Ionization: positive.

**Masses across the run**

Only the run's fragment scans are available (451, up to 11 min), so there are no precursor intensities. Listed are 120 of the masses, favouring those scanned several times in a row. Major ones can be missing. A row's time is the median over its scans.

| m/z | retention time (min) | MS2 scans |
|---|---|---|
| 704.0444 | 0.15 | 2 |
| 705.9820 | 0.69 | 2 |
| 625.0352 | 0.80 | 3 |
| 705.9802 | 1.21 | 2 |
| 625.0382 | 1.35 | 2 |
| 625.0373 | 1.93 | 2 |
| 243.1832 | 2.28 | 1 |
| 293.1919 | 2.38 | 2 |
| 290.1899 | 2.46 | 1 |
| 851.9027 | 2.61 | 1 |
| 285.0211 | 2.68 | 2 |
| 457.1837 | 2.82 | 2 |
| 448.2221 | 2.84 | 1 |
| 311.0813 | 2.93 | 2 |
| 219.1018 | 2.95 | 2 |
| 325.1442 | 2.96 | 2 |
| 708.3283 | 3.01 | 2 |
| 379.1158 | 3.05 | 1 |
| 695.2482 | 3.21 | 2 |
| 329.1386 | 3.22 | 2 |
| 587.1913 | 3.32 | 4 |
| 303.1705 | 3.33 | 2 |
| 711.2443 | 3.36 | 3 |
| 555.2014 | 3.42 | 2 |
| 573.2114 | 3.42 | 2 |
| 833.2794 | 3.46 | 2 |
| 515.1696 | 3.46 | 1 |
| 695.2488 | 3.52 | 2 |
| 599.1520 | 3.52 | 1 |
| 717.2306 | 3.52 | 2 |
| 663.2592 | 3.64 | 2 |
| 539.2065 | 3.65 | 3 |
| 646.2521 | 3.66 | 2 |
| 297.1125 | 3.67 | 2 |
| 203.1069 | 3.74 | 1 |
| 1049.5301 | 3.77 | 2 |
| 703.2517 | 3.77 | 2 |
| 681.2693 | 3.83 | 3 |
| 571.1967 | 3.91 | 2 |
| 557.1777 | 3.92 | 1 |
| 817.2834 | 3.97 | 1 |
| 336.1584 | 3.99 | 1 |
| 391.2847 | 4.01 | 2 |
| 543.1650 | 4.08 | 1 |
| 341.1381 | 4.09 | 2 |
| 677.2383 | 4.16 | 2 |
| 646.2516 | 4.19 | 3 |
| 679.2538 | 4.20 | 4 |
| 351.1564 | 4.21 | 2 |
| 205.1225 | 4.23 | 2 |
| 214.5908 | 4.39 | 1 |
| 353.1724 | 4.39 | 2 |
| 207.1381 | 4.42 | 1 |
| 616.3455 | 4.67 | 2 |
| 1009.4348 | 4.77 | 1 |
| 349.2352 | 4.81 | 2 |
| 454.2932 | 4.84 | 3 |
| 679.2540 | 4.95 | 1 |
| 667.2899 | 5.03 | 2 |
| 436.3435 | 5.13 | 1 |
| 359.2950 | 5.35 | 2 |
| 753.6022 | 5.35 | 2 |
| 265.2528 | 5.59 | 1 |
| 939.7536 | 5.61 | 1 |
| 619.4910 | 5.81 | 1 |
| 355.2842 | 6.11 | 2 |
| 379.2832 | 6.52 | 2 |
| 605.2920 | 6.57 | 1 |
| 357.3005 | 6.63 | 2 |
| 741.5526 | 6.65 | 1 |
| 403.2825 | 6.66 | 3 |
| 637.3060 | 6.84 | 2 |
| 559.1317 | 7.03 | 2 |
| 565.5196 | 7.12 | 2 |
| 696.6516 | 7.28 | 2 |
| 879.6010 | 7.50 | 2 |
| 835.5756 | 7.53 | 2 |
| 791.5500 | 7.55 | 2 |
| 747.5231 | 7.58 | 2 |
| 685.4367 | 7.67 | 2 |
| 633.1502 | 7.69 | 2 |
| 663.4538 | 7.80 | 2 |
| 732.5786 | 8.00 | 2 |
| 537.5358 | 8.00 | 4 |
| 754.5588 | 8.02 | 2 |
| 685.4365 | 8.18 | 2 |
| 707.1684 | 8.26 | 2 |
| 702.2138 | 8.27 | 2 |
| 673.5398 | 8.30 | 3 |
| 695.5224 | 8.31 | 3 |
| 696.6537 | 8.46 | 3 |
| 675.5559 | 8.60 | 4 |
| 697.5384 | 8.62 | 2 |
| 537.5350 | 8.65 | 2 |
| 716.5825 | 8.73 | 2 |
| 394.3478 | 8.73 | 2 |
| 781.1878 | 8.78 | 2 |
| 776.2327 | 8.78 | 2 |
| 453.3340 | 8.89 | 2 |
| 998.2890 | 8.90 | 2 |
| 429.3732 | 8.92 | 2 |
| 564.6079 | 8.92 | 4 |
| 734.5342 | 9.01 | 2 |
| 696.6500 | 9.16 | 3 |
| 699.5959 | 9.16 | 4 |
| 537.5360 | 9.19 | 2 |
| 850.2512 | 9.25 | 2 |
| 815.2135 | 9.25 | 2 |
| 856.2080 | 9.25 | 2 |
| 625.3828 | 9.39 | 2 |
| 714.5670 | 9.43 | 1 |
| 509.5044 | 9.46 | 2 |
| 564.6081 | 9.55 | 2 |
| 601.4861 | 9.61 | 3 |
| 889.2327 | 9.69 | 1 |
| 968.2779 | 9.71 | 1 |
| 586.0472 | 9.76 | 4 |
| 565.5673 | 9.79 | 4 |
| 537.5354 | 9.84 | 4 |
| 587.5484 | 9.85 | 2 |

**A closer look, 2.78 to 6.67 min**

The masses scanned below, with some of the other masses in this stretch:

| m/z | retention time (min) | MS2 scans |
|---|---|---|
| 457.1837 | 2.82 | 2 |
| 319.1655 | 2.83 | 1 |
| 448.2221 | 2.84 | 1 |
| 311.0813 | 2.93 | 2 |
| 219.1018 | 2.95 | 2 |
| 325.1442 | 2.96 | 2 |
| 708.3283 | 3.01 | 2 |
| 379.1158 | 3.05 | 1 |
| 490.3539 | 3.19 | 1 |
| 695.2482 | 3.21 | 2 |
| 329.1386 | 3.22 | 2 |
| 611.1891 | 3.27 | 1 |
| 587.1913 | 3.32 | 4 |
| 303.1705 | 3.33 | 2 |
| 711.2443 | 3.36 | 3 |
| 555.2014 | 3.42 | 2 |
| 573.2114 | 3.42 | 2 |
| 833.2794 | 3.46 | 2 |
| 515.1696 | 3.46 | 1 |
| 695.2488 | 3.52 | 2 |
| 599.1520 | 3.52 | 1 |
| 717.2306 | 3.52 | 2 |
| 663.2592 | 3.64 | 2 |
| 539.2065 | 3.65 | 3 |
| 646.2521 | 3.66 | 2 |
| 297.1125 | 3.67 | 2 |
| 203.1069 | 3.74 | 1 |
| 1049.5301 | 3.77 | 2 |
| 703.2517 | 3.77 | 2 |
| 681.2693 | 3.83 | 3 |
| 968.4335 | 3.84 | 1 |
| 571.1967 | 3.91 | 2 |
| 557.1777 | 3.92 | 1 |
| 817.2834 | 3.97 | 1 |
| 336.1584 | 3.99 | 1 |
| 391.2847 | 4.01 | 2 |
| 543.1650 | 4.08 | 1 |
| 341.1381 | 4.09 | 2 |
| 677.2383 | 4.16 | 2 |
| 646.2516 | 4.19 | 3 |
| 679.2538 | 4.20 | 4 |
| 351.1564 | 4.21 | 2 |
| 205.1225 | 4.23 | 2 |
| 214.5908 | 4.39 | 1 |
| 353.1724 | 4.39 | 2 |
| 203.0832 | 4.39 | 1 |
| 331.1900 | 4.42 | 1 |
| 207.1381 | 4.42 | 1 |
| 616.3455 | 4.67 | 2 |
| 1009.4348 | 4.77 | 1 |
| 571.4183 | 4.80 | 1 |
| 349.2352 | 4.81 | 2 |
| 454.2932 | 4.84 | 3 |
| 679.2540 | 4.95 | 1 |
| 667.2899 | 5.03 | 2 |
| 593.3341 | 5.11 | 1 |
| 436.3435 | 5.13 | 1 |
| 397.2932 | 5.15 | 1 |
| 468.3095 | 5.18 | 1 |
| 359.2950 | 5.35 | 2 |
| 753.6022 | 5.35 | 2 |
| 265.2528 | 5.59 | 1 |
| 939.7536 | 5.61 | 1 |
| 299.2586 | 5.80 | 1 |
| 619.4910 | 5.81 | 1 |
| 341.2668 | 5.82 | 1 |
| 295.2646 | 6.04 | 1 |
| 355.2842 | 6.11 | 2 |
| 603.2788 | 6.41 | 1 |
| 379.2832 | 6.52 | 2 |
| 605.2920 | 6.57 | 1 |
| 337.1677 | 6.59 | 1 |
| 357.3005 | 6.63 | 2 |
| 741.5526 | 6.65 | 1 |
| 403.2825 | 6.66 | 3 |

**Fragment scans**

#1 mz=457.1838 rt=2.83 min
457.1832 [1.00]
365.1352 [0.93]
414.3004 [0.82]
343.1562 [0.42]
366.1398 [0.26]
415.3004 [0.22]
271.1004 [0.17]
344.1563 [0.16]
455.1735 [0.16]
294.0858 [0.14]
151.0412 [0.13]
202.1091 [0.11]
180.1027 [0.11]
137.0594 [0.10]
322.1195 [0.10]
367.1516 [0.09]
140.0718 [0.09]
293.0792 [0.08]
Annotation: Best ion formula, uncertain: C23H30NaO8+.

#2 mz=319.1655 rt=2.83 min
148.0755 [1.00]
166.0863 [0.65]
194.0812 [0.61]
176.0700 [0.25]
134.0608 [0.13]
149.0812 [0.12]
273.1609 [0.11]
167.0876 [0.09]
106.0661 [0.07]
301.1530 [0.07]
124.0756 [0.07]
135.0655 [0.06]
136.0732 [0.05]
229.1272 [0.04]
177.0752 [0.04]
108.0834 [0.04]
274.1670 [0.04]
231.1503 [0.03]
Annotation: Ion C17H23N2O4+, likely [M+H]+ of C17H22N2O4; structure open.
Assigned peaks: 106.0661: C7H8N+ | 124.0756: C7H10NO+ (C10H13NO3 lost) | 134.0608: C8H8NO+ (C9H15NO3 lost) | 148.0755: C9H10NO+ (C8H13NO3 lost) | 166.0863: C9H12NO2+ (C8H11NO2 lost) | 176.0700: C10H10NO2+ (C7H13NO2 lost) | 194.0812: C10H12NO3+ (C7H11NO lost) | 273.1609: C16H21N2O2+ (CH2O2 lost)

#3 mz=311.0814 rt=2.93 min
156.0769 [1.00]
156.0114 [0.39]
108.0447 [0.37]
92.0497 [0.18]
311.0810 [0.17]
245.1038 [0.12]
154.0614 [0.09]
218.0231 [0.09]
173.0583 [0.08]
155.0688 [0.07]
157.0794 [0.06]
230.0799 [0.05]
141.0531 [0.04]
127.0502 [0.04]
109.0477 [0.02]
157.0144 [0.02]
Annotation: Likely Sulfadimethoxine, COc1cc(NS(=O)(=O)c2ccc(N)cc2)nc(OC)n1 (C12H14N4O4S, [M+H]+). Class: Benzene and substituted derivatives.
Ranked candidates for C12H14N4O4S [M+H]+: 79% Sulfadimethoxine, COc1cc(NS(=O)(=O)c2ccc(N)cc2)nc(OC)n1 | 9% sulphamoprine, COc1cc(OC)nc(NS(=O)(=O)c2ccc(N)cc2)n1 | 5% Sulfadoxine, COc1ncnc(NS(=O)(=O)c2ccc(N)cc2)c1OC | 7% not listed
Assigned peaks: 92.0497: C6H6N+ (*c1ccc(N)cc1) | 108.0447: C6H6NO+ | 154.0614: C6H8N3O2+ (*Nc1cc(OC)nc(OC)n1) | 156.0114: C6H6NO2S+ (*S(=O)(=O)c1ccc(N)cc1) | 156.0769: C6H10N3O2+ (*Nc1cc(OC)nc(OC)n1) | 218.0231: C6H8N3O4S+ (*S(=O)(=O)Nc1cc(OC)nc(OC)n1) | 245.1038: C12H13N4O2+ (H2O2S lost) | 311.0810: C12H15N4O4S+ (precursor)

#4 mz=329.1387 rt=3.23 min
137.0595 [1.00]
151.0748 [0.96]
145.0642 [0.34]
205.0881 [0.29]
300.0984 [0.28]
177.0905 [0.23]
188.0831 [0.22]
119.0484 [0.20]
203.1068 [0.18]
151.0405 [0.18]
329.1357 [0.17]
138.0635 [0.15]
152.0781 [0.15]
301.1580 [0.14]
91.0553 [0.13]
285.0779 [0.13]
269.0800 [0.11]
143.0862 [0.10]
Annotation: The ion is C19H21O5+. A better scan would help confirm this.
Assigned peaks: 91.0553: C7H7+ | 119.0484: C8H7O+ | 137.0595: C8H9O2+ (C11H12O3 lost) | 143.0862: C11H11+ (C8H10O5 lost) | 145.0642: C10H9O+ (C9H12O4 lost) | 151.0748: C9H11O2+ (C10H10O3 lost) | 177.0905: C11H13O2+ (C8H8O3 lost) | 188.0831: C12H12O2+• | 203.1068: C13H15O2+ (C6H6O3 lost) | 329.1357: C19H21O5+ (precursor)

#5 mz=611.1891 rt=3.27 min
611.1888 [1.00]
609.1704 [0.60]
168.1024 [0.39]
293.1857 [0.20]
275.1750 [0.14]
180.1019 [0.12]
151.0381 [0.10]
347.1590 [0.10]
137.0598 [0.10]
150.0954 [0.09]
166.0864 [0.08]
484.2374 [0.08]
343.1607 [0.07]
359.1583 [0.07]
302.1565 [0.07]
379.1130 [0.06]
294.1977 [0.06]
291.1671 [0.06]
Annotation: The ion is best explained as C32H28FN6O4S+.
Assigned peaks: 150.0954: C6H16NOS+ | 166.0864: C9H12NO2+ | 180.1019: C10H14NO2+ | 484.2374: C31H28N6+• | 611.1888: C32H28FN6O4S+ (precursor)

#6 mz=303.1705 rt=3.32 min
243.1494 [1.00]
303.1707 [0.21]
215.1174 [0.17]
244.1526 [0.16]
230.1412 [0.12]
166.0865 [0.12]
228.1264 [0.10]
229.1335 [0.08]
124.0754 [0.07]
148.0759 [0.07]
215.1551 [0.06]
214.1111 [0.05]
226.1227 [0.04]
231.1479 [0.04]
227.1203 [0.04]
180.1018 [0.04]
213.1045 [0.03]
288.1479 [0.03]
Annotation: [M+H]+ of C17H22N2O3; a weak lead is CCC1=C(C)C(=O)NC1=Cc1[nH]c(C)c(CCC(=O)O)c1C or something close to it. Class: Tetrapyrroles and derivatives.
Ranked candidates for C17H22N2O3 [M+H]+: 20% CCC1=C(C)C(=O)NC1=Cc1[nH]c(C)c(CCC(=O)O)c1C | 4% CCC1=C(CC)C(=Cc2[nH]cc(CCC(=O)O)c2C)NC1=O | 3% CCC1=C(C)C(=O)NC1=Cc1cc(C)c(CCCC(=O)O)[nH]1 | 73% not listed
Assigned peaks: 124.0754: C7H10NO+ (C10H13NO2 lost) | 148.0759: C9H10NO+ (C8H13NO2 lost) | 166.0865: C9H12NO2+ (C8H11NO lost) | 180.1018: C10H14NO2+ (C7H9NO lost) | 215.1174: C13H15N2O+ (C4H8O2 lost) | 215.1551: C14H19N2+ (C3H4O3 lost) | 226.1227: C15H16NO+ (C2H7NO2 lost) | 229.1335: C14H17N2O+ (C3H6O2 lost) | 230.1412: C14H18N2O+• | 243.1494: C15H19N2O+ (C2H4O2 lost) | 303.1707: C17H23N2O3+ (precursor)

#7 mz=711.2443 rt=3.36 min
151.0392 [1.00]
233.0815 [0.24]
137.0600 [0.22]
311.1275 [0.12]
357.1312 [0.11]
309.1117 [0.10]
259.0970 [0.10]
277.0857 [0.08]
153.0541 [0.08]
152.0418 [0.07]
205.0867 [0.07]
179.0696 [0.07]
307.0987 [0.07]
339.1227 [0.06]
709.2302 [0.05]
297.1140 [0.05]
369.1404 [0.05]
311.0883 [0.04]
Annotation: Best ion formula, uncertain: C40H39O12+.
Assigned peaks: 137.0600: C8H9O2+ | 151.0392: C8H7O3+ | 153.0541: C8H9O3+ | 179.0696: C10H11O3+ | 205.0867: C12H13O3+ | 233.0815: C13H13O4+ | 259.0970: C15H15O4+ | 277.0857: C18H13O3+ | 309.1117: C19H17O4+ | 311.1275: C19H19O4+ | 339.1227: C20H19O5+ | 369.1404: C14H25O11+

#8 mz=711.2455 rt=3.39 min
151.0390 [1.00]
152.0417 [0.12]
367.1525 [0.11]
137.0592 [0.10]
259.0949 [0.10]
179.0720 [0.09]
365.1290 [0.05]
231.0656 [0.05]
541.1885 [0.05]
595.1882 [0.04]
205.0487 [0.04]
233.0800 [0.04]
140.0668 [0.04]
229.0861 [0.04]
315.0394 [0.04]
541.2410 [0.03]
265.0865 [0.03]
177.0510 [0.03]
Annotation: Best ion formula, uncertain: C40H39O12+. A better scan would help confirm this.
Assigned peaks: 137.0592: C8H9O2+ | 151.0390: C8H7O3+ | 231.0656: C13H11O4+ | 541.1885: C32H29O8+ (C8H10O4 lost)

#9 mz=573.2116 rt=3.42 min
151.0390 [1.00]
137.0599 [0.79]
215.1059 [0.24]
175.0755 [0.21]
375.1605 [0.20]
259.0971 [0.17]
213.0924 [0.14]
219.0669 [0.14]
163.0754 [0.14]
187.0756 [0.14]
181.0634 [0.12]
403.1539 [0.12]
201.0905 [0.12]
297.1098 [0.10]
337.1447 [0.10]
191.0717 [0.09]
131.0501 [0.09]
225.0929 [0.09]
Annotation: Best ion formula, uncertain: C33H33O9+.
Assigned peaks: 131.0501: C9H7O+ | 137.0599: C8H9O2+ | 151.0390: C8H7O3+ | 163.0754: C10H11O2+ | 175.0755: C11H11O2+ | 187.0756: C12H11O2+ | 201.0905: C13H13O2+ | 259.0971: C15H15O4+ | 337.1447: C21H21O4+ | 375.1605: C24H23O4+ (C9H10O5 lost) | 403.1539: C25H23O5+ (C8H10O4 lost)

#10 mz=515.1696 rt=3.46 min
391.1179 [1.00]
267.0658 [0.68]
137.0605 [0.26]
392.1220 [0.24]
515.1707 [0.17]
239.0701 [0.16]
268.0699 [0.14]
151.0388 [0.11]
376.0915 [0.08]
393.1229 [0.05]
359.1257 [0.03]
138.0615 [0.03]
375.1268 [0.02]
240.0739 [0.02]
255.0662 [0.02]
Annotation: Ion C30H27O8+, likely [M+H]+ of C30H26O8; structure open.
Ranked candidates for C30H26O8 [M+H]+: 18% Gnetulin, COc1cc(C=C2c3cc(O)cc(O)c3C(c3ccc(O)c(OC)c3)C2c2cc(O)cc(O)c2)ccc1O | 15% Gneafricanin F, COc1cc(C2c3c(O)cc(O)cc3C3C(c4ccc(O)c(OC)c4)c4c(O)cc(O)cc4C23)ccc1O | 6% COc1cc(C2c3c(O)cc(O)cc3C3c4c(O)cc(O)cc4C2C3c2ccc(O)c(OC)c2)ccc1O | 61% not listed
Assigned peaks: 137.0605: C8H9O2+ | 151.0388: C8H7O3+ | 239.0701: C15H11O3+ | 267.0658: C16H11O4+ | 391.1179: C23H19O6+ (C7H8O2 lost) | 515.1707: C30H27O8+ (precursor)

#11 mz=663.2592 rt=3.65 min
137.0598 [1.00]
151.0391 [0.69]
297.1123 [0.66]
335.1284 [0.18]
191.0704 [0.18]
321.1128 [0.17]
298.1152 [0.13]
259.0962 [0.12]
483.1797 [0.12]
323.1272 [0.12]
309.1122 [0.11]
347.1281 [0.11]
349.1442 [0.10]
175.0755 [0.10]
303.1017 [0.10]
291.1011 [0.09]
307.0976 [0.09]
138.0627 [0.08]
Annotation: Best ion formula, uncertain: C40H39O9+.
Assigned peaks: 137.0598: C8H9O2+ | 151.0391: C8H7O3+ | 175.0755: C11H11O2+ | 191.0704: C11H11O3+ | 259.0962: C15H15O4+ | 291.1011: C19H15O3+ | 297.1123: C18H17O4+ | 303.1017: C20H15O3+ | 307.0976: C19H15O4+ | 309.1122: C19H17O4+ | 321.1128: C20H17O4+ | 323.1272: C20H19O4+ | 335.1284: C21H19O4+ | 347.1281: C22H19O4+ | 349.1442: C22H21O4+ | 483.1797: C30H27O6+ (C10H12O3 lost)

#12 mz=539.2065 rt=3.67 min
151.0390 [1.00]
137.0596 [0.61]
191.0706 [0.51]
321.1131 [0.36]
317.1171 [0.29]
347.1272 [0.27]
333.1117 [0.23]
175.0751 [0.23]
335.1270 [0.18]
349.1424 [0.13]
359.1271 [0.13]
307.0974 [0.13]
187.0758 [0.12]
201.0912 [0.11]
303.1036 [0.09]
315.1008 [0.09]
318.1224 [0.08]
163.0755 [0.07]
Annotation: Formula candidates: C25H35N2O9S+ 0.31.

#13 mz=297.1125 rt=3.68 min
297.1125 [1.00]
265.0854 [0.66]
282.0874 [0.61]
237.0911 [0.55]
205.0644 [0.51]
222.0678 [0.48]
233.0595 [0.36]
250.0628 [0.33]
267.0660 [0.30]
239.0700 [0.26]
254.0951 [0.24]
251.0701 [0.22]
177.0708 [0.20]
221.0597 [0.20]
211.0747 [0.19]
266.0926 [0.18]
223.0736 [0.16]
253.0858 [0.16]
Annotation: Ion C18H17O4+, likely [M+H]+ of C18H16O4; structure open.
Ranked candidates for C18H16O4 [M+H]+: 37% 5-(4-hydroxy-3-methoxyphenyl)-3-methoxynaphthalen-2-ol, COc1cc(-c2cccc3cc(O)c(OC)cc23)ccc1O | 11% Dehydroxymethylailanthoidol, C=Cc1cc(OC)c2oc(-c3ccc(O)c(OC)c3)cc2c1 | 9% 8-(4-hydroxy-3-methoxyphenyl)-3-methoxynaphthalen-2-ol, COc1cc(-c2cccc3cc(OC)c(O)cc23)ccc1O | 5% COc1ccc(C=Cc2cc(OC)c3ccoc3c2)cc1O | 5% COc1ccc(C=Cc2cc(OC)c3occc3c2)cc1O | 33% not listed
Assigned peaks: 177.0708: C14H9+ (C4H8O4 lost) | 205.0644: C15H9O+ (C3H8O3 lost) | 221.0597: C15H9O2+ (C3H8O2 lost) | 222.0678: C15H10O2+• | 233.0595: C16H9O2+ | 237.0911: C16H13O2+ (C2H4O2 lost) | 239.0700: C15H11O3+ (C3H6O lost) | 250.0628: C16H10O3+• | 251.0701: C16H11O3+ (C2H6O lost) | 253.0858: C16H13O3+ (C2H4O lost) | 254.0951: C16H14O3+• | 265.0854: C17H13O3+ (CH4O lost) | 267.0660: C16H11O4+ (C2H6 lost) | 297.1125: C18H17O4+ (precursor)

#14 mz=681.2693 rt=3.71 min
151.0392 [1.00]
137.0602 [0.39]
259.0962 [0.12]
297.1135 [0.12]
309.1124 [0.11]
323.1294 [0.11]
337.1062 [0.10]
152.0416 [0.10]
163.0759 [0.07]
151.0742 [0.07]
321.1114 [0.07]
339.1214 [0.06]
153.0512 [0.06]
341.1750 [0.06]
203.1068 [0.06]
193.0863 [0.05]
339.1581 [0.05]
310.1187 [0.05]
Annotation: [M+H]+ of C40H40O10; best candidate, uncertain: Ramonanin B, (rel)-, C=C1C(c2ccc(O)c(OC)c2)OC(c2ccc(O)c(OC)c2)C12CCC1=C(C2)C(c2ccc(O)c(OC)c2)OC1c1ccc(O)c(OC)c1.
Ranked candidates for C40H40O10 [M+H]+: 65% Ramonanin B, (rel)-, C=C1C(c2ccc(O)c(OC)c2)OC(c2ccc(O)c(OC)c2)C12CCC1=C(C2)C(c2ccc(O)c(OC)c2)OC1c1ccc(O)c(OC)c1 | 35% not listed
Assigned peaks: 137.0602: C8H9O2+ | 151.0392: C8H7O3+ | 163.0759: C10H11O2+ | 193.0863: C11H13O3+ | 203.1068: C13H15O2+ | 259.0962: C15H15O4+ | 297.1135: C18H17O4+ | 309.1124: C19H17O4+ | 323.1294: C20H19O4+ | 341.1750: C21H25O4+

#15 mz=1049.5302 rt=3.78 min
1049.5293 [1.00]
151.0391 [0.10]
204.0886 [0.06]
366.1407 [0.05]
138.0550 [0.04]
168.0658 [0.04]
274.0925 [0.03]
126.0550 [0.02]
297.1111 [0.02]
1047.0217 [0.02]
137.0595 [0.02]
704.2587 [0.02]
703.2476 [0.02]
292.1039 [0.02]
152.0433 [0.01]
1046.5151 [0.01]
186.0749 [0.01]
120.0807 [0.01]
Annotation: Low-mass fragments fit 168.0658 C8H10NO3+, 138.0550 C7H8NO2+, 126.0550 C6H8NO2+, 120.0807 C8H10N+.

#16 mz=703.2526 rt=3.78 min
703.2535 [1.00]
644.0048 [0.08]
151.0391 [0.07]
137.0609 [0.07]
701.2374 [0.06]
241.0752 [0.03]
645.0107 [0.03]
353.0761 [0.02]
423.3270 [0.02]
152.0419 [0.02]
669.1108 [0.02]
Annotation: Comes out with scan 14, and together they fit one molecule, C40H40O10, as [M+H]+ there and [M+Na]+ here. That would make the ion C40H40NaO10+.

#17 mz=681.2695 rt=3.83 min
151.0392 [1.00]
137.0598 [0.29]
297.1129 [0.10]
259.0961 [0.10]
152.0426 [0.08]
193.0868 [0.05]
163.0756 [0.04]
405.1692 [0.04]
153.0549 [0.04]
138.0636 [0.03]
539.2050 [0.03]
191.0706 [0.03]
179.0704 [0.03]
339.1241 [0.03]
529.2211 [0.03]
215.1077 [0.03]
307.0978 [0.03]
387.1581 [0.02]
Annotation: [M+H]+ of C40H40O10; best candidate, uncertain: Ramonanin B, (rel)-, C=C1C(c2ccc(O)c(OC)c2)OC(c2ccc(O)c(OC)c2)C12CCC1=C(C2)C(c2ccc(O)c(OC)c2)OC1c1ccc(O)c(OC)c1.
Ranked candidates for C40H40O10 [M+H]+: 69% Ramonanin B, (rel)-, C=C1C(c2ccc(O)c(OC)c2)OC(c2ccc(O)c(OC)c2)C12CCC1=C(C2)C(c2ccc(O)c(OC)c2)OC1c1ccc(O)c(OC)c1 | 31% not listed
Assigned peaks: 137.0598: C8H9O2+ | 151.0392: C8H7O3+ | 163.0756: C10H11O2+ | 193.0868: C11H13O3+ | 259.0961: C15H15O4+ | 297.1129: C18H17O4+ | 405.1692: C25H25O5+

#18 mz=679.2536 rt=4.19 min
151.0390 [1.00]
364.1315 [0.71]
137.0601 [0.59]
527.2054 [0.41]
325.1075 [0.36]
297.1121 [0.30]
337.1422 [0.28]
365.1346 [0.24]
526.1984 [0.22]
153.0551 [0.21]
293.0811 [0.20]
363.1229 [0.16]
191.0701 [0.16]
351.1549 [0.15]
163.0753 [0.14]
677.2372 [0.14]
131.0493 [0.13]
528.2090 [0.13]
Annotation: Formula candidates: C26H44N2NaO17+ 0.10. Low-mass fragments fit 153.0551 C8H9O3+, 137.0601 C8H9O2+.

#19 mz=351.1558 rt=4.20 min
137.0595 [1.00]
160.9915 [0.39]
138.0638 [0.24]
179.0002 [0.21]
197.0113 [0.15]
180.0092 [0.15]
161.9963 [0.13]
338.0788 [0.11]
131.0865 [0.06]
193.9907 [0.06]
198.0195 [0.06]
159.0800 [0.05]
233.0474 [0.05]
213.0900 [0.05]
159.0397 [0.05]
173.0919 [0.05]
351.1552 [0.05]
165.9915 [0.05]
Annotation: Ion C20H24NaO4+, likely [M+Na]+ of C20H24O4; structure open.

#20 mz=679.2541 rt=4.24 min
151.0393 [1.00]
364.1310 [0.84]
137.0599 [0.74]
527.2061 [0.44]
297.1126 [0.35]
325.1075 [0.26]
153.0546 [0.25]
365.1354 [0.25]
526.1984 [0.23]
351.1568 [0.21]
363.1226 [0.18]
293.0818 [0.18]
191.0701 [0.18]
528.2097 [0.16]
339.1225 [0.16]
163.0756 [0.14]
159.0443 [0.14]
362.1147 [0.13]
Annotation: Formula candidates: C26H44N2NaO17+ 0.10; C28H43N2O17+ 0.08. Low-mass fragments fit 153.0546 C8H9O3+.

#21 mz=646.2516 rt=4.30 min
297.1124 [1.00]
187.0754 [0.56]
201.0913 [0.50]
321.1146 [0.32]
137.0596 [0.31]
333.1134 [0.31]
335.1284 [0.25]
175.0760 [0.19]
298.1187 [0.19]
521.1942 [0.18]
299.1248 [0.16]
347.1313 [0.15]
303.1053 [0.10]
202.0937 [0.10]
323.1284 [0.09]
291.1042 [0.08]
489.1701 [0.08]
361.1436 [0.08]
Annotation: Unknown.

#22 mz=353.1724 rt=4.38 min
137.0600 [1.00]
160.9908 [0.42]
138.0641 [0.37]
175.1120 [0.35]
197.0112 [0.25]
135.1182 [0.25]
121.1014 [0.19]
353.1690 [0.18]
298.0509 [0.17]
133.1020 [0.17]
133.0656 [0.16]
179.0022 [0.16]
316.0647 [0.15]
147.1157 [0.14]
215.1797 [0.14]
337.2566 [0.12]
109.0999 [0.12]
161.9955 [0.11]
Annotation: Best ion formula, uncertain: C20H26NaO4+. A better scan would help confirm this.

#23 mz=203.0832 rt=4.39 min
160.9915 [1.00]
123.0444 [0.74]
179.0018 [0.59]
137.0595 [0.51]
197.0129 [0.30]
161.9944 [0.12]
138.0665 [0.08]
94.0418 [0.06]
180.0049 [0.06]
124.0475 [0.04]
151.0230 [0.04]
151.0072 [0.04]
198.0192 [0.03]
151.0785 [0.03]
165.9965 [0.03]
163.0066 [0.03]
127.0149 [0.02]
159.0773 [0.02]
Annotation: Low-mass fragments fit 123.0444 C7H7O2+.

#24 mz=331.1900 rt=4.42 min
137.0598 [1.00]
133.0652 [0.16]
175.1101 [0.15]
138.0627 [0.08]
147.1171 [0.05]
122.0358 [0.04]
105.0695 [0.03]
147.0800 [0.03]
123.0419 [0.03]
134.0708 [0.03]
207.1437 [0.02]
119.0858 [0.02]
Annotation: Likely dihydroguaiaretic acid, COc1cc(CC(C)C(C)Cc2ccc(O)c(OC)c2)ccc1O (C20H26O4, [M+H]+). Class: Dibenzylbutane lignans.
Ranked candidates for C20H26O4 [M+H]+: 73% dihydroguaiaretic acid, COc1cc(CC(C)C(C)Cc2ccc(O)c(OC)c2)ccc1O | 27% not listed
Assigned peaks: 133.0652: C9H9O+ (C11H18O3 lost) | 137.0598: C8H9O2+ (*Cc1ccc(O)c(OC)c1) | 147.1171: C11H15+ (C9H12O4 lost)

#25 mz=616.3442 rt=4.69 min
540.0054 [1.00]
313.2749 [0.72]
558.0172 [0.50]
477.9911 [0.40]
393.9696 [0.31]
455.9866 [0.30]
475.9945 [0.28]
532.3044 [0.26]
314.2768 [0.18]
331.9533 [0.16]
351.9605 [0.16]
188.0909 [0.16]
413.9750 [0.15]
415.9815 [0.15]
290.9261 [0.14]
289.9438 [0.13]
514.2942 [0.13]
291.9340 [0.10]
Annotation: Ion C27H55NO12P+, likely [M+H]+ of C27H54NO12P; structure open. Some main peaks are unassigned, so the spectrum may be mixed.

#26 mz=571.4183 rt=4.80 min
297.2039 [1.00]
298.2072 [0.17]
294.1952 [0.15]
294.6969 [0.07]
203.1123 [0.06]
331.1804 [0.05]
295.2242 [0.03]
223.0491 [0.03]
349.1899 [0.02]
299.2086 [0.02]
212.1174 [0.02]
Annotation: The ion is C30H60NaO8+. Class: Glycerolipids.
Assigned peaks: 297.2039: C15H30NaO4+

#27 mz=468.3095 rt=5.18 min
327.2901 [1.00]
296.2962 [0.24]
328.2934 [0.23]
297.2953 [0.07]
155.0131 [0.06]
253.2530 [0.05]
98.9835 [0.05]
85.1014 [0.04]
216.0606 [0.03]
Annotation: LPE 17:0, C22H46NO7P, [M+H]+; lysophosphatidylethanolamine by its class-specific fragments.
Assigned peaks: 98.9835: H4O4P+ | 253.2530: C17H33O+ | 296.2962: C19H38NO+ (C3H9O6P lost) | 327.2901: C20H39O3+ (C2H8NO4P lost)

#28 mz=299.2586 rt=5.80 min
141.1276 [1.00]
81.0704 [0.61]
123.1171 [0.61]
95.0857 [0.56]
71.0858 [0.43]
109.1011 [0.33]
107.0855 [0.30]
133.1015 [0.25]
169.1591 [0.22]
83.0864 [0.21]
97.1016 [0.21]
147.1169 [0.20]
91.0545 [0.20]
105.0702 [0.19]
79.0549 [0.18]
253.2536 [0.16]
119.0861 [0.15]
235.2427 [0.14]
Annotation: [M+H]+ of C18H34O3; best candidate, uncertain: 10-Oxooctadecanoic acid, CCCCCCCCC(=O)CCCCCCCCC(=O)O. Class: Fatty Acyls.
Ranked candidates for C18H34O3 [M+H]+: 65% 10-Oxooctadecanoic acid, CCCCCCCCC(=O)CCCCCCCCC(=O)O | 35% not listed
Assigned peaks: 71.0858: C5H11+ | 79.0549: C6H7+ | 81.0704: C6H9+ | 83.0864: C6H11+ | 91.0545: C7H7+ | 95.0857: C7H11+ | 97.1016: C7H13+ | 105.0702: C8H9+ | 107.0855: C8H11+ | 109.1011: C8H13+ (C10H22O3 lost) | 119.0861: C9H11+ | 123.1171: C9H15+ (C9H20O3 lost) | 133.1015: C10H13+ | 141.1276: C9H17O+ (C9H18O2 lost) | 147.1169: C11H15+ | 169.1591: C11H21O+ (C7H14O2 lost) | 235.2427: C17H31+ (CH2O2 + H2O lost) | 253.2536: C17H33O+ (CH2O2 lost)

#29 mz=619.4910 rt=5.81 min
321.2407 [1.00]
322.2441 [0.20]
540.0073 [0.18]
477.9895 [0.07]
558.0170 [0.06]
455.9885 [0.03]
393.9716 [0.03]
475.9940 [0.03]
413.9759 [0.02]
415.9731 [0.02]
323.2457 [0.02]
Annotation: Appears at about the same time as scan 28, and together they fit one molecule, C18H34O3, as [M+H]+ there and [2M+Na]+ here. So this ion is probably C36H68NaO6+.
Assigned peaks: 321.2407: C18H34NaO3+

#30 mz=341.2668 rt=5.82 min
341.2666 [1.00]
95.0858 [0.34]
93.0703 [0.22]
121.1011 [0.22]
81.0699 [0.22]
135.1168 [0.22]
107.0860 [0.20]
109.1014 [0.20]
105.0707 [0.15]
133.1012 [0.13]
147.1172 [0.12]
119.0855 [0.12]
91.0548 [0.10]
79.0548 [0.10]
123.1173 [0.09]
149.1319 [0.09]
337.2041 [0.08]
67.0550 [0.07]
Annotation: Formula only (level 4): C18H38O4, [M+Na]+.
Assigned peaks: 67.0550: C5H7+ | 79.0548: C6H7+ | 81.0699: C6H9+ | 91.0548: C7H7+ | 93.0703: C7H9+ | 95.0858: C7H11+ | 105.0707: C8H9+ | 107.0860: C8H11+ | 109.1014: C8H13+ | 119.0855: C9H11+ | 121.1011: C9H13+ | 123.1173: C9H15+ | 133.1012: C10H13+ | 135.1168: C10H15+ | 147.1172: C11H15+ | 149.1319: C11H17+ | 341.2666: C18H38NaO4+ (precursor)

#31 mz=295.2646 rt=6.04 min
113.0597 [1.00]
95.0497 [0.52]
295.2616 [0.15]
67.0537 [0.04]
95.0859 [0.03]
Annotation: Ion C19H35O2+, likely [M+H]+ of C19H34O2; structure open.
Ranked candidates for C19H34O2 [M+H]+: 45% tridecyl (2E,4E)-hexa-2,4-dienoate, CC=CC=CC(=O)OCCCCCCCCCCCCC | 7% tridecyl cyclopent-2-ene-1-carboxylate, CCCCCCCCCCCCCOC(=O)C1C=CCC1 | 6% tridecyl (E)-3-cyclopropylprop-2-enoate, CCCCCCCCCCCCCOC(=O)C=CC1CC1 | 42% not listed
Assigned peaks: 95.0497: C6H7O+ | 113.0597: C6H9O2+ (C13H26 lost) | 295.2616: C19H35O2+ (precursor)

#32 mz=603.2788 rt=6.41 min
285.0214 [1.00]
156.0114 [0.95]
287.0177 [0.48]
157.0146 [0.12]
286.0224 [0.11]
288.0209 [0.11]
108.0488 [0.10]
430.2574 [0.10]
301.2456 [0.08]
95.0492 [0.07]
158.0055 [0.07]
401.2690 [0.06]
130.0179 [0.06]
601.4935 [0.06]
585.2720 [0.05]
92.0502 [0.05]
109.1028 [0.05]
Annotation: Low-mass fragments fit 95.0492 C6H7O+, 92.0502 C6H6N+.

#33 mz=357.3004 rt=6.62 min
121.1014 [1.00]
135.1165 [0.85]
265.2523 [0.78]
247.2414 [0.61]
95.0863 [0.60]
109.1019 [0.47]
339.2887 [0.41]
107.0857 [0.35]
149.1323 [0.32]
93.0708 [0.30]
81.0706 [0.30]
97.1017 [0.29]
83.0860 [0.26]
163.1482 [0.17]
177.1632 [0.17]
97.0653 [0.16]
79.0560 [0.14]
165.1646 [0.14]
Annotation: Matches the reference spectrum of MG 18:1: C21H40O4, ion [M+H]+. Class: monoacylglycerol.
Assigned peaks: 81.0706: C6H9+ | 83.0860: C6H11+ | 93.0708: C7H9+ | 95.0863: C7H11+ | 97.0653: C6H9O+ | 97.1017: C7H13+ | 107.0857: C8H11+ | 109.1019: C8H13+ | 121.1014: C9H13+ | 135.1165: C10H15+ | 149.1323: C11H17+ | 163.1482: C12H19+ | 165.1646: C12H21+ (C9H20O4 lost) | 177.1632: C13H21+ | 265.2523: C18H33O+ (C3H8O3 lost)

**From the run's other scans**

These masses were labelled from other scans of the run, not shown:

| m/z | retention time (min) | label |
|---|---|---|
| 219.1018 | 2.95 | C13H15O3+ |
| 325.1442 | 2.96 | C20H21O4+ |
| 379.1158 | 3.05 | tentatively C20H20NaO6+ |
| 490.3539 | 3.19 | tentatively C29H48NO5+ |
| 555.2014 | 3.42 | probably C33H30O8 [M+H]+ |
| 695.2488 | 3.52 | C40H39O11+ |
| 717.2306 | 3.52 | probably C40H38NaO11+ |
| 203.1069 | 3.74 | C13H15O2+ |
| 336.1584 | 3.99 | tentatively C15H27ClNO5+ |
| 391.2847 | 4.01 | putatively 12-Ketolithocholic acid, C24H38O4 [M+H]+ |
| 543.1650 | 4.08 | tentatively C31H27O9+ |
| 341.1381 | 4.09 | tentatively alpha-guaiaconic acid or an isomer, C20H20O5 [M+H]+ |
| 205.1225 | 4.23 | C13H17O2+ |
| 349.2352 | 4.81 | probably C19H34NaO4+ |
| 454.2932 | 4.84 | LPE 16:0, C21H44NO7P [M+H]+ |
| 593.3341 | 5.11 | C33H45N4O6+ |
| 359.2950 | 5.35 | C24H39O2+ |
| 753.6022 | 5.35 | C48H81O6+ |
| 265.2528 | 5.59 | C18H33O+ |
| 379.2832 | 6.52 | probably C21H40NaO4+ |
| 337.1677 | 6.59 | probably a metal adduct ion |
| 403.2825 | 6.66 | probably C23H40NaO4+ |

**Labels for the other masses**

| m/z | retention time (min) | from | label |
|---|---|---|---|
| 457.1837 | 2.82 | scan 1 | tentatively C23H30NaO8+ |
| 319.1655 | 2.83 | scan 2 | probably C17H22N2O4 [M+H]+ |
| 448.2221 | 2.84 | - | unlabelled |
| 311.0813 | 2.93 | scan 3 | likely Sulfadimethoxine, C12H14N4O4S [M+H]+, often an added standard |
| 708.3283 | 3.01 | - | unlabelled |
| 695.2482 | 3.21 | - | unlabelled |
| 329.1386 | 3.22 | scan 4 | probably C19H21O5+ |
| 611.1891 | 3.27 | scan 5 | C32H28FN6O4S+ |
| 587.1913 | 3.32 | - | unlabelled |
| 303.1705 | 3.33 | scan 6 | tentatively CCC1=C(C)C(=O)NC1=Cc1[nH]c(C)c(CCC(=O)O)c1C or an isomer, C17H22N2O3 [M+H]+ |
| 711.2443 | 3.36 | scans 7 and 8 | tentatively C40H39O12+ |
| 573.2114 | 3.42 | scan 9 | tentatively C33H33O9+ |
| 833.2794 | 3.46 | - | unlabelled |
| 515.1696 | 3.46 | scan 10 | probably C30H26O8 [M+H]+ |
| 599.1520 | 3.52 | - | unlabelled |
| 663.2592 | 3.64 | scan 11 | tentatively C40H39O9+ |
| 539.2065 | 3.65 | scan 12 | unlabelled |
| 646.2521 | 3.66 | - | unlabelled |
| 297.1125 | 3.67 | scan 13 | probably C18H16O4 [M+H]+ |
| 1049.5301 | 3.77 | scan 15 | unlabelled |
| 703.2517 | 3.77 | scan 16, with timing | probably [M+Na]+ of the molecule that gives 681.2693 (tentatively Ramonanin B, (rel)-) |
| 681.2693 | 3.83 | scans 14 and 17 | tentatively Ramonanin B, (rel)-, C40H40O10 [M+H]+ |
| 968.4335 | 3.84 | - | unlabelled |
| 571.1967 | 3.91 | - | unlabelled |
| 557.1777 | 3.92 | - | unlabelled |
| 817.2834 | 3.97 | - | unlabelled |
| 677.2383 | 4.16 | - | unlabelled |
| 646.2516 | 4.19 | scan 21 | unlabelled |
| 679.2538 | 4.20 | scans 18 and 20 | unlabelled |
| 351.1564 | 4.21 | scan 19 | probably C20H24O4 [M+Na]+ |
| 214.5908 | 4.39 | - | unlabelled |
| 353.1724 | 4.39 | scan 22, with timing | probably [M+Na]+ of the molecule that gives 331.1900 (likely dihydroguaiaretic acid) |
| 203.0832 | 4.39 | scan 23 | unlabelled |
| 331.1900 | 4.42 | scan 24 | likely dihydroguaiaretic acid, C20H26O4 [M+H]+ |
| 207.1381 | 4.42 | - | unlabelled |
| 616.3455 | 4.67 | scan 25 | probably C27H54NO12P [M+H]+ (the spectrum may be mixed) |
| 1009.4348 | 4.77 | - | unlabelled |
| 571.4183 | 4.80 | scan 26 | C30H60NaO8+ |
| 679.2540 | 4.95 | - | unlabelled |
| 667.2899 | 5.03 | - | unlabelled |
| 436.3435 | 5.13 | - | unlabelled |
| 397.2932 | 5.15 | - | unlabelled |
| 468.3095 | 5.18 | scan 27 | LPE 17:0, C22H46NO7P [M+H]+ |
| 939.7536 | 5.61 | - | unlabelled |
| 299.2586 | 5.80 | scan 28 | tentatively 10-Oxooctadecanoic acid, C18H34O3 [M+H]+ |
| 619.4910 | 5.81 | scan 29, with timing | probably [2M+Na]+ of the molecule that gives 299.2586 (tentatively 10-Oxooctadecanoic acid) |
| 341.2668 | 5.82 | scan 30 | probably C18H38O4 [M+Na]+ |
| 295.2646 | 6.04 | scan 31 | probably C19H34O2 [M+H]+ |
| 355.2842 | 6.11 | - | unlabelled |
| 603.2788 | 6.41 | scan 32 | unlabelled |
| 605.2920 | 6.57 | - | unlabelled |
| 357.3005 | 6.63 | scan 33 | putatively MG 18:1, C21H40O4 [M+H]+ |
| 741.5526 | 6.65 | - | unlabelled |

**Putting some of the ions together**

- At 3.83 min, 2 masses probably come from one molecule, tentatively Ramonanin B, (rel)- (C40H40O10): 681.2693 [M+H]+ and 703.2517 [M+Na]+.
- At 4.42 min, 2 masses probably come from one molecule, likely dihydroguaiaretic acid (C20H26O4): 331.1900 [M+H]+ and 353.1724 [M+Na]+.
- At 5.80 min, 2 masses probably come from one molecule, tentatively 10-Oxooctadecanoic acid (C18H34O3): 299.2586 [M+H]+ and 619.4910 [2M+Na]+.